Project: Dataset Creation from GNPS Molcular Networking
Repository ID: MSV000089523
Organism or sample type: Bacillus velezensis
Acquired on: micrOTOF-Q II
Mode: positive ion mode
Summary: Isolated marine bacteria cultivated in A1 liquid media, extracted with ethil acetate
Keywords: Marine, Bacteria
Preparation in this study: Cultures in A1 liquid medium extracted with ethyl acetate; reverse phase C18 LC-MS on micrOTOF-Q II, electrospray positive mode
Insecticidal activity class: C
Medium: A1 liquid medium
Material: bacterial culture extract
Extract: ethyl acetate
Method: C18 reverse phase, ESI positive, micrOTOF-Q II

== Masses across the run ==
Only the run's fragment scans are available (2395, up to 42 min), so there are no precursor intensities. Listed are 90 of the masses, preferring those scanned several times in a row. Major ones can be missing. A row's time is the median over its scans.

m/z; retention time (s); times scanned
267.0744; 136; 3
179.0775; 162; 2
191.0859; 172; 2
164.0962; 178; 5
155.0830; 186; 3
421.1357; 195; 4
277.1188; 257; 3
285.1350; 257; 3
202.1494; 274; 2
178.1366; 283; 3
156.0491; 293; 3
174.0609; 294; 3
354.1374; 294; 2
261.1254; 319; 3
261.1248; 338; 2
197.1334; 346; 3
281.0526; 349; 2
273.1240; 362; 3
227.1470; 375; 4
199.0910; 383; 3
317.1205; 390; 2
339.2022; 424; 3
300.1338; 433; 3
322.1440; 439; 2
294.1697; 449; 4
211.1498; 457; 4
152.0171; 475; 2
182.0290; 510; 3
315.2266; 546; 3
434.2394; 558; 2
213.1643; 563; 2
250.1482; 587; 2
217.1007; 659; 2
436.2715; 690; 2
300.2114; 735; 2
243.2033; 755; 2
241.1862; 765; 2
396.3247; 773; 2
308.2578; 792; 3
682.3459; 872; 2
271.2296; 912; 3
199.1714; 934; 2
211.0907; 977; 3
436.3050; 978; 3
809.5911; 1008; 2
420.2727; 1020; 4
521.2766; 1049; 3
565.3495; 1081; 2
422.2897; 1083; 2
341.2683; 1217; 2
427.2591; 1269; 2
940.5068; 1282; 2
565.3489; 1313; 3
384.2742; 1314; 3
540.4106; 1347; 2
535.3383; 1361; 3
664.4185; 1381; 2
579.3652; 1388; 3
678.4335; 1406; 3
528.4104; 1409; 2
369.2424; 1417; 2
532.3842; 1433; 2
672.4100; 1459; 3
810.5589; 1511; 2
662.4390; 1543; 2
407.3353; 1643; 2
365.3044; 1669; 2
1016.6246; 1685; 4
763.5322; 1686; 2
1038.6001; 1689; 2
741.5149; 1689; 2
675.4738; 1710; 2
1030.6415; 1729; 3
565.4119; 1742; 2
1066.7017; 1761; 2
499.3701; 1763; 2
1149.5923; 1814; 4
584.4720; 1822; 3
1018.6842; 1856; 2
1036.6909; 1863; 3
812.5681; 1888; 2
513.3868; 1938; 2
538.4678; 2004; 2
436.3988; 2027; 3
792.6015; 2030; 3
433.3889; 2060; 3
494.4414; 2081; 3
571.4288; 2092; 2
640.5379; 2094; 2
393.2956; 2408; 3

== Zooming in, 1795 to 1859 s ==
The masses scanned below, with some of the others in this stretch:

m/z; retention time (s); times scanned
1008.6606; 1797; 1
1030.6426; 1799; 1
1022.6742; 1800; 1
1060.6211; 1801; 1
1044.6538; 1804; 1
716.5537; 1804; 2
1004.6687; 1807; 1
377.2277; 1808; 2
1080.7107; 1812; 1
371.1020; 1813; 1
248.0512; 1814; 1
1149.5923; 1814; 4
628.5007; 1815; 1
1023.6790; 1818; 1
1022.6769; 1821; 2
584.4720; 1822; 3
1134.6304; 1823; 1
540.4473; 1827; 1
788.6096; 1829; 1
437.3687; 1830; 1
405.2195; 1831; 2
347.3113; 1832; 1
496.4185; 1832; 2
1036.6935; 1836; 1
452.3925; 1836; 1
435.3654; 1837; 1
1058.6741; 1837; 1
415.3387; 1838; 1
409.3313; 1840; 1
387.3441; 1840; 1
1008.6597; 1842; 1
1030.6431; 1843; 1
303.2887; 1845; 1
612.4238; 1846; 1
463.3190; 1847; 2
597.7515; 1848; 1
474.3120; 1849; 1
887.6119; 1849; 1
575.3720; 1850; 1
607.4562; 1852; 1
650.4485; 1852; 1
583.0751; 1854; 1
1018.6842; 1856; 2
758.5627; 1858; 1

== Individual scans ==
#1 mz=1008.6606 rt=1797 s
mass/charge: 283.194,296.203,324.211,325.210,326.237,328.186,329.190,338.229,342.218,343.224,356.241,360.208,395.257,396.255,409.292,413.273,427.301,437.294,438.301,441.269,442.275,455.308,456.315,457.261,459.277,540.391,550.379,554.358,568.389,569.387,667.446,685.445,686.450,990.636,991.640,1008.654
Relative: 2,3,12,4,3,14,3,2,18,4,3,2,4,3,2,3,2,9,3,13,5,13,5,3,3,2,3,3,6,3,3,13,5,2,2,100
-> [M+H]+ of C51H89N7O13; a weak lead is CC(C)CCCCCCCCC1CC(=O)NC(CCC(=O)O)C(=O)NC(CC(C)C)C(=O)NC(CC(C)C)C(=O)NC(C(C)C)C(=O)NC(CC(=O)O)C(=O)NC(CC(C)C)C(=O)NC(C(C)C)C(=O)O1 or something close to it. (p = 0.51).
Peak formulas, by exact mass: m/z 326.237 C12H32N5O5+; m/z 990.636 C51H88N7O12+ (loss of H2O); m/z 1008.654 C51H90N7O13+ (precursor)

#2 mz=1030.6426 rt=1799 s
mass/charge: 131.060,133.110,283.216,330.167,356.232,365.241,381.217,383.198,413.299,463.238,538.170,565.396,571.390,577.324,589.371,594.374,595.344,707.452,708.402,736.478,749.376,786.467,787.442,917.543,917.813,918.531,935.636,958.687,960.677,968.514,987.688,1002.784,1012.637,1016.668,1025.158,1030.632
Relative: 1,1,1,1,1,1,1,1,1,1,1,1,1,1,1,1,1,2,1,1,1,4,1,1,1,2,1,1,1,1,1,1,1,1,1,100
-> Elutes with scan 1, and the two masses fit one molecule, C51H89N7O13, as [M+H]+ there and [M+Na]+ here. [M+Na]+ of C51H89N7O13; a weak lead is CC(C)CCCCCCCCC1CC(=O)NC(CCC(=O)O)C(=O)NC(CC(C)C)C(=O)NC(CC(C)C)C(=O)NC(C(C)C)C(=O)NC(CC(=O)O)C(=O)NC(CC(C)C)C(=O)NC(C(C)C)C(=O)O1 or something close to it. Another ion of the same compound would help confirm this. (p = 0.50).
Peak formulas, by exact mass: m/z 131.060 C8H7N2+; m/z 1012.637 C51H87N7NaO12+ (loss of H2O); m/z 1030.632 C51H89N7NaO13+ (precursor)

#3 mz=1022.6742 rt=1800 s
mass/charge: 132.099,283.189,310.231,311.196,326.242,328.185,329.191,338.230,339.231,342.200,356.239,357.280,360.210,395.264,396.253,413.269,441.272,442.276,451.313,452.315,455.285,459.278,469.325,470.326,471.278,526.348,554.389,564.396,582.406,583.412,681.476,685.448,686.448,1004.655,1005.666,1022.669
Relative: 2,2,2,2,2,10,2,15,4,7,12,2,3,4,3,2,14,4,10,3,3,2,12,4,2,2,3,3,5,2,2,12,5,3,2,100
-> Likely formula C52H91N7O13 ([M+H]+, ion C52H92N7O13+). (p = 0.99). Likely class: Peptidomimetics.
Possible structures for C52H91N7O13 [M+H]+ (probability): CCC(C)C1NC(=O)C(CC(C)C)NC(=O)C(CC(=O)O)NC(=O)C(C(C)C)NC(=O)C(CC(C)C)NC(=O)C(CC(C)C)NC(=O)C(CCC(=O)O)NC(=O)CC(CCCCCCCCC(C)C)OC1=O: 0.09; Surfactin B, CC(C)CCCCCCCCC1CC(=O)NC(CCC(=O)O)C(=O)NC(CC(C)C)C(=O)NC(CC(C)C)C(=O)NC(C(C)C)C(=O)NC(CC(=O)O)C(=O)NC(CC(C)C)C(=O)NC(CC(C)C)C(=O)O1: 0.07; Surfactin, CCCCCCCCCCCC1CC(=O)NC(CCC(=O)O)C(=O)NC(CC(C)C)C(=O)NC(CC(C)C)C(=O)NC(C(C)C)C(=O)NC(CC(=O)O)C(=O)NC(CC(C)C)C(=O)NC(CC(C)C)C(=O)O1: 0.03; other: 0.81
Peak formulas, by exact mass: m/z 1004.655 C52H90N7O12+ (loss of H2O); m/z 1022.669 C52H92N7O13+ (precursor)

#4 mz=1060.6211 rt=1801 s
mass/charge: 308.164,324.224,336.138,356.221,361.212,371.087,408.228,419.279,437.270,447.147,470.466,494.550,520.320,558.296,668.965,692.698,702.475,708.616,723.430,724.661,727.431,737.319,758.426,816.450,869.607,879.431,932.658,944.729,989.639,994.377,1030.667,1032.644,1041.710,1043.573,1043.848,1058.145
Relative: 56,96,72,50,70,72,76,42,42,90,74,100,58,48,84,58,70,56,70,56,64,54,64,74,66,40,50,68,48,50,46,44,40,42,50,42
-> [M+K]+ of C52H91N7O13; a weak lead is Surfactin B, CC(C)CCCCCCCCC1CC(=O)NC(CCC(=O)O)C(=O)NC(CC(C)C)C(=O)NC(CC(C)C)C(=O)NC(C(C)C)C(=O)NC(CC(=O)O)C(=O)NC(CC(C)C)C(=O)NC(CC(C)C)C(=O)O1 or something close to it. Another ion of the same compound would help confirm this. (p = 0.54).
Peak formulas, by exact mass: m/z 737.319 C34H54KN2O13+

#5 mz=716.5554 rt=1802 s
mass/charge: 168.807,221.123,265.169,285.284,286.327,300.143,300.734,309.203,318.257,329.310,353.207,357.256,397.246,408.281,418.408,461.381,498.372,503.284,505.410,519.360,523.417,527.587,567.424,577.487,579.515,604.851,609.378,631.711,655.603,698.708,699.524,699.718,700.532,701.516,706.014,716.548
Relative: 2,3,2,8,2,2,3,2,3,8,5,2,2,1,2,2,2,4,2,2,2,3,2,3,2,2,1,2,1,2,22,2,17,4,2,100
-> The ion is C36H78NO12+. A better scan would help confirm this.

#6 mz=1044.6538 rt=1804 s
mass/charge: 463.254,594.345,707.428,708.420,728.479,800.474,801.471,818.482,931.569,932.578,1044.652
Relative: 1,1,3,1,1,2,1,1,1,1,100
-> Ion formula probably C52H91N7NaO13+. (p = 0.65).
Possible structures for C52H91N7O13 [M+Na]+ (probability): CCC(C)CCCCCCCC1CC(=O)NC(CCC(=O)O)C(=O)NC(CC(C)C)C(=O)NC(CC(C)C)C(=O)NC(C(C)C)C(=O)NC(CC(=O)O)C(=O)NC(CC(C)C)C(=O)NC(CC(C)C)C(=O)O1: 0.06; CCC(C)C1NC(=O)C(CC(C)C)NC(=O)C(CC(=O)O)NC(=O)C(C(C)C)NC(=O)C(CC(C)C)NC(=O)C(CC(C)C)NC(=O)C(CCC(=O)O)NC(=O)CC(CCCCCCCCC(C)C)OC1=O: 0.06; Surfactin B, CC(C)CCCCCCCCC1CC(=O)NC(CCC(=O)O)C(=O)NC(CC(C)C)C(=O)NC(CC(C)C)C(=O)NC(C(C)C)C(=O)NC(CC(=O)O)C(=O)NC(CC(C)C)C(=O)NC(CC(C)C)C(=O)O1: 0.04; other: 0.84

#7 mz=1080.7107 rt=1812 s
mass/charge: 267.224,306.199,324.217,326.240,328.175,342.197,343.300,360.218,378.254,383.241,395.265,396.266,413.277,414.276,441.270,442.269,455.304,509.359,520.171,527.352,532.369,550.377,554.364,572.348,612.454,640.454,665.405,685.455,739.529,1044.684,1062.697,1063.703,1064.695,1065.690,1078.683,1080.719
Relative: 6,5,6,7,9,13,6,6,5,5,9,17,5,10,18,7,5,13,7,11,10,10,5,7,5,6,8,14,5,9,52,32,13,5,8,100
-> Mass differences fit H2O to 1062.697, 2 H2O to 1044.684.

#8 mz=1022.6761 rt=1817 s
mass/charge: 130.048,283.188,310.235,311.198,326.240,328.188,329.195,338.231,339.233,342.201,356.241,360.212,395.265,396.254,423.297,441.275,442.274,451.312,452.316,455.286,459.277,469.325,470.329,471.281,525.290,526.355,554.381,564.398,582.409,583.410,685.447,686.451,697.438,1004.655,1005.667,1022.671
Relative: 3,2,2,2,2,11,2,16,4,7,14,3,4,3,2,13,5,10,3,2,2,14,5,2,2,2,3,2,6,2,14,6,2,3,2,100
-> Likely formula C52H91N7O13 ([M+H]+, ion C52H92N7O13+). (p = 0.99). Likely class: Peptidomimetics.
Possible structures for C52H91N7O13 [M+H]+ (probability): CCC(C)C1NC(=O)C(CC(C)C)NC(=O)C(CC(=O)O)NC(=O)C(C(C)C)NC(=O)C(CC(C)C)NC(=O)C(CC(C)C)NC(=O)C(CCC(=O)O)NC(=O)CC(CCCCCCCCC(C)C)OC1=O: 0.09; Surfactin B, CC(C)CCCCCCCCC1CC(=O)NC(CCC(=O)O)C(=O)NC(CC(C)C)C(=O)NC(CC(C)C)C(=O)NC(C(C)C)C(=O)NC(CC(=O)O)C(=O)NC(CC(C)C)C(=O)NC(CC(C)C)C(=O)O1: 0.07; Surfactin, CCCCCCCCCCCC1CC(=O)NC(CCC(=O)O)C(=O)NC(CC(C)C)C(=O)NC(CC(C)C)C(=O)NC(C(C)C)C(=O)NC(CC(=O)O)C(=O)NC(CC(C)C)C(=O)NC(CC(C)C)C(=O)O1: 0.03; other: 0.81
Peak formulas, by exact mass: m/z 1004.655 C52H90N7O12+ (loss of H2O); m/z 1022.671 C52H92N7O13+ (precursor)

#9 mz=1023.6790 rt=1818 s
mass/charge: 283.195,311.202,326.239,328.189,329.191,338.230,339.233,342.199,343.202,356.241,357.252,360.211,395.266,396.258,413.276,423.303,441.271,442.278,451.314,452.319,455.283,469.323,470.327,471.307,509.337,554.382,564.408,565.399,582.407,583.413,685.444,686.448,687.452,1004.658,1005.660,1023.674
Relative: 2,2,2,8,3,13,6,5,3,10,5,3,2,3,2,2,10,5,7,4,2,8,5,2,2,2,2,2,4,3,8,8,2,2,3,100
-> Likely Surfactin B, CC(C)CCCCCCCCC1CC(=O)NC(CCC(=O)O)C(=O)NC(CC(C)C)C(=O)NC(CC(C)C)C(=O)NC(C(C)C)C(=O)NC(CC(=O)O)C(=O)NC(CC(C)C)C(=O)NC(CC(C)C)C(=O)O1 or a close isomer (C52H91N7O13, [M+H]+). The selected precursor is its M+1 isotope peak. (p = 0.83)

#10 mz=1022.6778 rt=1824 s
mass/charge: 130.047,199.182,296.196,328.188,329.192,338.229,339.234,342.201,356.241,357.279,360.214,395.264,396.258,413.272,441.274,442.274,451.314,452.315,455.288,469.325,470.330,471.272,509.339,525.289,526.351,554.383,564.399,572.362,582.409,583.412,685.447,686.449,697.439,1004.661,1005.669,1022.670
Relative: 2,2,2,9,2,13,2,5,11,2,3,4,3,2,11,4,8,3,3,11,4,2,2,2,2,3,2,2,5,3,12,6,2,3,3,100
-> Likely formula C52H91N7O13 ([M+H]+, ion C52H92N7O13+). (p = 0.99). Likely class: Peptidomimetics.
Possible structures for C52H91N7O13 [M+H]+ (probability): CCC(C)C1NC(=O)C(CC(C)C)NC(=O)C(CC(=O)O)NC(=O)C(C(C)C)NC(=O)C(CC(C)C)NC(=O)C(CC(C)C)NC(=O)C(CCC(=O)O)NC(=O)CC(CCCCCCCCC(C)C)OC1=O: 0.09; Surfactin B, CC(C)CCCCCCCCC1CC(=O)NC(CCC(=O)O)C(=O)NC(CC(C)C)C(=O)NC(CC(C)C)C(=O)NC(C(C)C)C(=O)NC(CC(=O)O)C(=O)NC(CC(C)C)C(=O)NC(CC(C)C)C(=O)O1: 0.07; Surfactin, CCCCCCCCCCCC1CC(=O)NC(CCC(=O)O)C(=O)NC(CC(C)C)C(=O)NC(CC(C)C)C(=O)NC(C(C)C)C(=O)NC(CC(=O)O)C(=O)NC(CC(C)C)C(=O)NC(CC(C)C)C(=O)O1: 0.03; other: 0.81
Peak formulas, by exact mass: m/z 357.279 C24H37O2+; m/z 1004.661 C52H90N7O12+ (loss of H2O); m/z 1022.670 C52H92N7O13+ (precursor)

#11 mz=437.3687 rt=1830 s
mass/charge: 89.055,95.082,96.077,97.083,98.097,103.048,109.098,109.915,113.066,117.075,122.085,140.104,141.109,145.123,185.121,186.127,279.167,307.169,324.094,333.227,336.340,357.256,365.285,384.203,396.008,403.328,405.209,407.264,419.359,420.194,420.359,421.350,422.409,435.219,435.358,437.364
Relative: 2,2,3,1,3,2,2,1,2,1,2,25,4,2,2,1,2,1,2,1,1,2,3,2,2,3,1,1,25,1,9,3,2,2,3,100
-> Mass differences fit H2O to 419.359. By mass alone: 103.048 C3H7N2O2+, 98.097 C6H12N+.

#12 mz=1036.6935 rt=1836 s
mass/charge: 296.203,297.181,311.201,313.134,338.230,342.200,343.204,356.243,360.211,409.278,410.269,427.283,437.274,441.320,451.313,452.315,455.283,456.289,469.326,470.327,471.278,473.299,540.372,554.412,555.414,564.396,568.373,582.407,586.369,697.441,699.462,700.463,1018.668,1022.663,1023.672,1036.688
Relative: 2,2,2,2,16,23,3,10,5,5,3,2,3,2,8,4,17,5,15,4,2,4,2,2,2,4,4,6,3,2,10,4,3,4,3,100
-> Likely formula C53H93N7O13 ([M+H]+, ion C53H94N7O13+). (p = 0.94).
Peak formulas, by exact mass: m/z 1018.668 C53H92N7O12+ (loss of H2O); m/z 1022.663 C52H92N7O13+ (loss of CH2); m/z 1036.688 C53H94N7O13+ (precursor)

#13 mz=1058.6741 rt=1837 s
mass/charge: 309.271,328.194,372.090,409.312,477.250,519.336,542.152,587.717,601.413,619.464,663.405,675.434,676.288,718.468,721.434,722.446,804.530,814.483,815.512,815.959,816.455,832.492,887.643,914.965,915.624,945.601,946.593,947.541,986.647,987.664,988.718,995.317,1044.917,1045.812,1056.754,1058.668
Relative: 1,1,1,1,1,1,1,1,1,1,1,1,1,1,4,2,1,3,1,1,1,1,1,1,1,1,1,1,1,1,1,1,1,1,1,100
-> Elutes with scan 12, and the two masses fit one molecule, C53H93N7O13, as [M+H]+ there and [M+Na]+ here. [M+Na]+ of C53H93N7O13; a weak lead is CCC(C)CCCCCCCCC1CC(O)=NC(CCC(=O)O)C(O)=NC(CC(C)C)C(O)=NC(CC(C)C)C(O)=NC(C(C)C)C(O)=NC(CC(=O)O)C(O)=NC(CC(C)C)C(O)=NC(CC(C)C)C(=O)O1 or something close to it. (p = 0.51) Likely class: Peptidomimetics.

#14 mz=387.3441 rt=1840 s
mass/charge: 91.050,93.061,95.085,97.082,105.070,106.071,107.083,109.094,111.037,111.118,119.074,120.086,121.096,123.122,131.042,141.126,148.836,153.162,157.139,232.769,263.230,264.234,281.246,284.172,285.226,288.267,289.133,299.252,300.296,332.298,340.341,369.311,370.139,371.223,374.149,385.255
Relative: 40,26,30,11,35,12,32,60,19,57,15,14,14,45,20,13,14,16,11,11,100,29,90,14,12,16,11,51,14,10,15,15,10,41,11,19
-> By mass alone: 153.162 C11H21+, 111.118 C8H15+.

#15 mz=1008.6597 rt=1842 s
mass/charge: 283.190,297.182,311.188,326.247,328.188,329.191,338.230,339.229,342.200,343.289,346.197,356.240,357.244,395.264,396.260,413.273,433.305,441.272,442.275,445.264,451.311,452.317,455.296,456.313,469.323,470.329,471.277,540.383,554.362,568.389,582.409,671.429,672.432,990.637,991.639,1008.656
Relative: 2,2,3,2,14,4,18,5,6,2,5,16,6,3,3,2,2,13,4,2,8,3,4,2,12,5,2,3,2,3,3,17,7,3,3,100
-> Likely Surfactin A, CC(C)CCCCCCCC1CC(=O)NC(CCC(=O)O)C(=O)NC(CC(C)C)C(=O)NC(CC(C)C)C(=O)NC(C(C)C)C(=O)NC(CC(=O)O)C(=O)NC(CC(C)C)C(=O)NC(CC(C)C)C(=O)O1 or a close isomer (C51H89N7O13, [M+H]+). A better scan would help confirm this. (p = 0.70).
Possible structures for C51H89N7O13 [M+H]+ (probability): Surfactin A, CC(C)CCCCCCCC1CC(=O)NC(CCC(=O)O)C(=O)NC(CC(C)C)C(=O)NC(CC(C)C)C(=O)NC(C(C)C)C(=O)NC(CC(=O)O)C(=O)NC(CC(C)C)C(=O)NC(CC(C)C)C(=O)O1: 0.27; CCC(C)CCCCCCC1CC(=O)NC(CCC(=O)O)C(=O)NC(CC(C)C)C(=O)NC(CC(C)C)C(=O)NC(C(C)C)C(=O)NC(CC(=O)O)C(=O)NC(CC(C)C)C(=O)NC(CC(C)C)C(=O)O1: 0.07; other: 0.66
Peak formulas, by exact mass: m/z 990.637 C51H88N7O12+ (loss of H2O); m/z 991.639 C51H87N6O13+ (loss of NH3); m/z 1008.656 C51H90N7O13+ (precursor)

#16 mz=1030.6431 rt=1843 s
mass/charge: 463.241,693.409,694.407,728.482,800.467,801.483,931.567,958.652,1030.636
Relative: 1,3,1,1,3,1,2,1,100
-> Elutes with scan 15, and the two masses fit one molecule, C51H89N7O13, as [M+H]+ there and [M+Na]+ here. That would make the ion C51H89N7NaO13+.

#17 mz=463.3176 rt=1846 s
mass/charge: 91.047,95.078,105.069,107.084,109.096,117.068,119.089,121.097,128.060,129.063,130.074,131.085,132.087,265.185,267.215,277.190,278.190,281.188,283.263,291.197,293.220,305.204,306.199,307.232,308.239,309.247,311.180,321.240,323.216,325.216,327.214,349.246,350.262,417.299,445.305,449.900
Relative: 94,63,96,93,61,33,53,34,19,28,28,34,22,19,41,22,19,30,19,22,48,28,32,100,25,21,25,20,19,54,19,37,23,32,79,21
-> Mass differences fit H2O to 445.305.

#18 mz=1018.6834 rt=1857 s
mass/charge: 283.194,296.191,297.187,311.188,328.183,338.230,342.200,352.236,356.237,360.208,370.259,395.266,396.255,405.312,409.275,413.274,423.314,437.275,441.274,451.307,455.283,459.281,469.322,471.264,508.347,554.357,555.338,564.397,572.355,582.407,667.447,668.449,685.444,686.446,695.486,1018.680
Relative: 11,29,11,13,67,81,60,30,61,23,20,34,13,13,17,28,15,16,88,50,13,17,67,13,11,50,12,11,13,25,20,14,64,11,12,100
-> The ion is C53H92N7O12+. Another ion of the same compound would help confirm this. (p = 0.91).
Peak formulas, by exact mass: m/z 283.194 C10H27N4O5+; m/z 296.191 C10H26N5O5+; m/z 1018.680 C53H92N7O12+ (precursor)

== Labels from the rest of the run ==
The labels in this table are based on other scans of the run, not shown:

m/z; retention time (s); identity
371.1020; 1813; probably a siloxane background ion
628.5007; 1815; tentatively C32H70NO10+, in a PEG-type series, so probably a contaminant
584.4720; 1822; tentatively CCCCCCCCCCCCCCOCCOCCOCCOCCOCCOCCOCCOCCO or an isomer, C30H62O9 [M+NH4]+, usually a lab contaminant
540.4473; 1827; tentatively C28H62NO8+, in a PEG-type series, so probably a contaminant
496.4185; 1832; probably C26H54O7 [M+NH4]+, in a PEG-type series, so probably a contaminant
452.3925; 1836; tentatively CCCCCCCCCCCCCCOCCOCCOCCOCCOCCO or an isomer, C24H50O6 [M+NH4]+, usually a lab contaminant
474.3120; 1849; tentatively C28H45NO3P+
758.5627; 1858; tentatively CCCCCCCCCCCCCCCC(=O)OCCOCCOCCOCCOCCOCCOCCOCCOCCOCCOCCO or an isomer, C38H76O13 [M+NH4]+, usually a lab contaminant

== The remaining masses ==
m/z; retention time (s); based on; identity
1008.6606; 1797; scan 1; tentatively CC(C)CCCCCCCCC1CC(=O)NC(CCC(=O)O)C(=O)NC(CC(C)C)C(=O)NC(CC(C)C)C(=O)NC(C(C)C)C(=O)NC(CC(=O)O)C(=O)NC(CC(C)C)C(=O)NC(C(C)C)C(=O)O1 or an isomer, C51H89N7O13 [M+H]+
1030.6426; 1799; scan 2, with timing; probably [M+Na]+ of the molecule that gives 1008.6606 (C51H89N7O13)
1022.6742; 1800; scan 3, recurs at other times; probably C52H91N7O13 [M+H]+ (perhaps background, or a peak's tail)
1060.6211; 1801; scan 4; tentatively Surfactin B or an isomer, C52H91N7O13 [M+K]+
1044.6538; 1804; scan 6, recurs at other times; tentatively C52H91N7NaO13+ (perhaps background, or a peak's tail)
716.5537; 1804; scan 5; probably C36H78NO12+
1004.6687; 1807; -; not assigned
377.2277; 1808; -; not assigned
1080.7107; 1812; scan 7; not assigned
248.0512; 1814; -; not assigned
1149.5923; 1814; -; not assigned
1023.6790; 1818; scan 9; perhaps an isotope peak of C52H92N7O13+
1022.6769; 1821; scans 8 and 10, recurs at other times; probably C52H91N7O13 [M+H]+ (perhaps background, or a peak's tail)
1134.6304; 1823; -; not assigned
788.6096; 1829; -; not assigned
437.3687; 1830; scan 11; not assigned
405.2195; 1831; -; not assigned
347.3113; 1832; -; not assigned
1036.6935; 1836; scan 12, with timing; probably [M+H]+ of the molecule that gives 1058.6741 (C53H93N7O13)
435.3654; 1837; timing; probably [M+H]+ of the molecule that gives 452.3925 (tentatively CCCCCCCCCCCCCCOCCOCCOCCOCCOCCO or an isomer), usually a lab contaminant
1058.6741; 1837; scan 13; tentatively CCC(C)CCCCCCCCC1CC(O)=NC(CCC(=O)O)C(O)=NC(CC(C)C)C(O)=NC(CC(C)C)C(O)=NC(C(C)C)C(O)=NC(CC(=O)O)C(O)=NC(CC(C)C)C(O)=NC(CC(C)C)C(=O)O1 or an isomer, C53H93N7O13 [M+Na]+
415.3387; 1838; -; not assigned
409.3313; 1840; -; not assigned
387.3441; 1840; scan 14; not assigned
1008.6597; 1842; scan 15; likely Surfactin A or an isomer, C51H89N7O13 [M+H]+
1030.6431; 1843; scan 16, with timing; probably [M+Na]+ of the molecule that gives 1008.6597 (likely Surfactin A or an isomer)
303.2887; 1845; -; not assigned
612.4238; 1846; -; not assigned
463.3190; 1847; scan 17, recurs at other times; not assigned (perhaps background, or a peak's tail)
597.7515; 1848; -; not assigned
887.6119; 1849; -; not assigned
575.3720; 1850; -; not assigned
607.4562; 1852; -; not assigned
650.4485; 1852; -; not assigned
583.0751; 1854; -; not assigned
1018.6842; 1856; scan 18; probably C53H92N7O12+

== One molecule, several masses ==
- At 1797 s, 2 masses probably come from one molecule, tentatively CC(C)CCCCCCCCC1CC(=O)NC(CCC(=O)O)C(=O)NC(CC(C)C)C(=O)NC(CC(C)C)C(=O)NC(C(C)C)C(=O)NC(CC(=O)O)C(=O)NC(CC(C)C)C(=O)NC(C(C)C)C(=O)O1 or an isomer (C51H89N7O13): 1008.6606 [M+H]+ and 1030.6426 [M+Na]+.
- At 1836 s, 2 masses probably come from one molecule, tentatively CCCCCCCCCCCCCCOCCOCCOCCOCCOCCO or an isomer (C24H50O6), usually a lab contaminant: 452.3925 [M+NH4]+ and 435.3654 [M+H]+.
- At 1837 s, 2 masses probably come from one molecule, tentatively CCC(C)CCCCCCCCC1CC(O)=NC(CCC(=O)O)C(O)=NC(CC(C)C)C(O)=NC(CC(C)C)C(O)=NC(C(C)C)C(O)=NC(CC(=O)O)C(O)=NC(CC(C)C)C(O)=NC(CC(C)C)C(=O)O1 or an isomer (C53H93N7O13): 1058.6741 [M+Na]+ and 1036.6935 [M+H]+.
- At 1842 s, 2 masses probably come from one molecule, likely Surfactin A or an isomer (C51H89N7O13): 1008.6597 [M+H]+ and 1030.6431 [M+Na]+.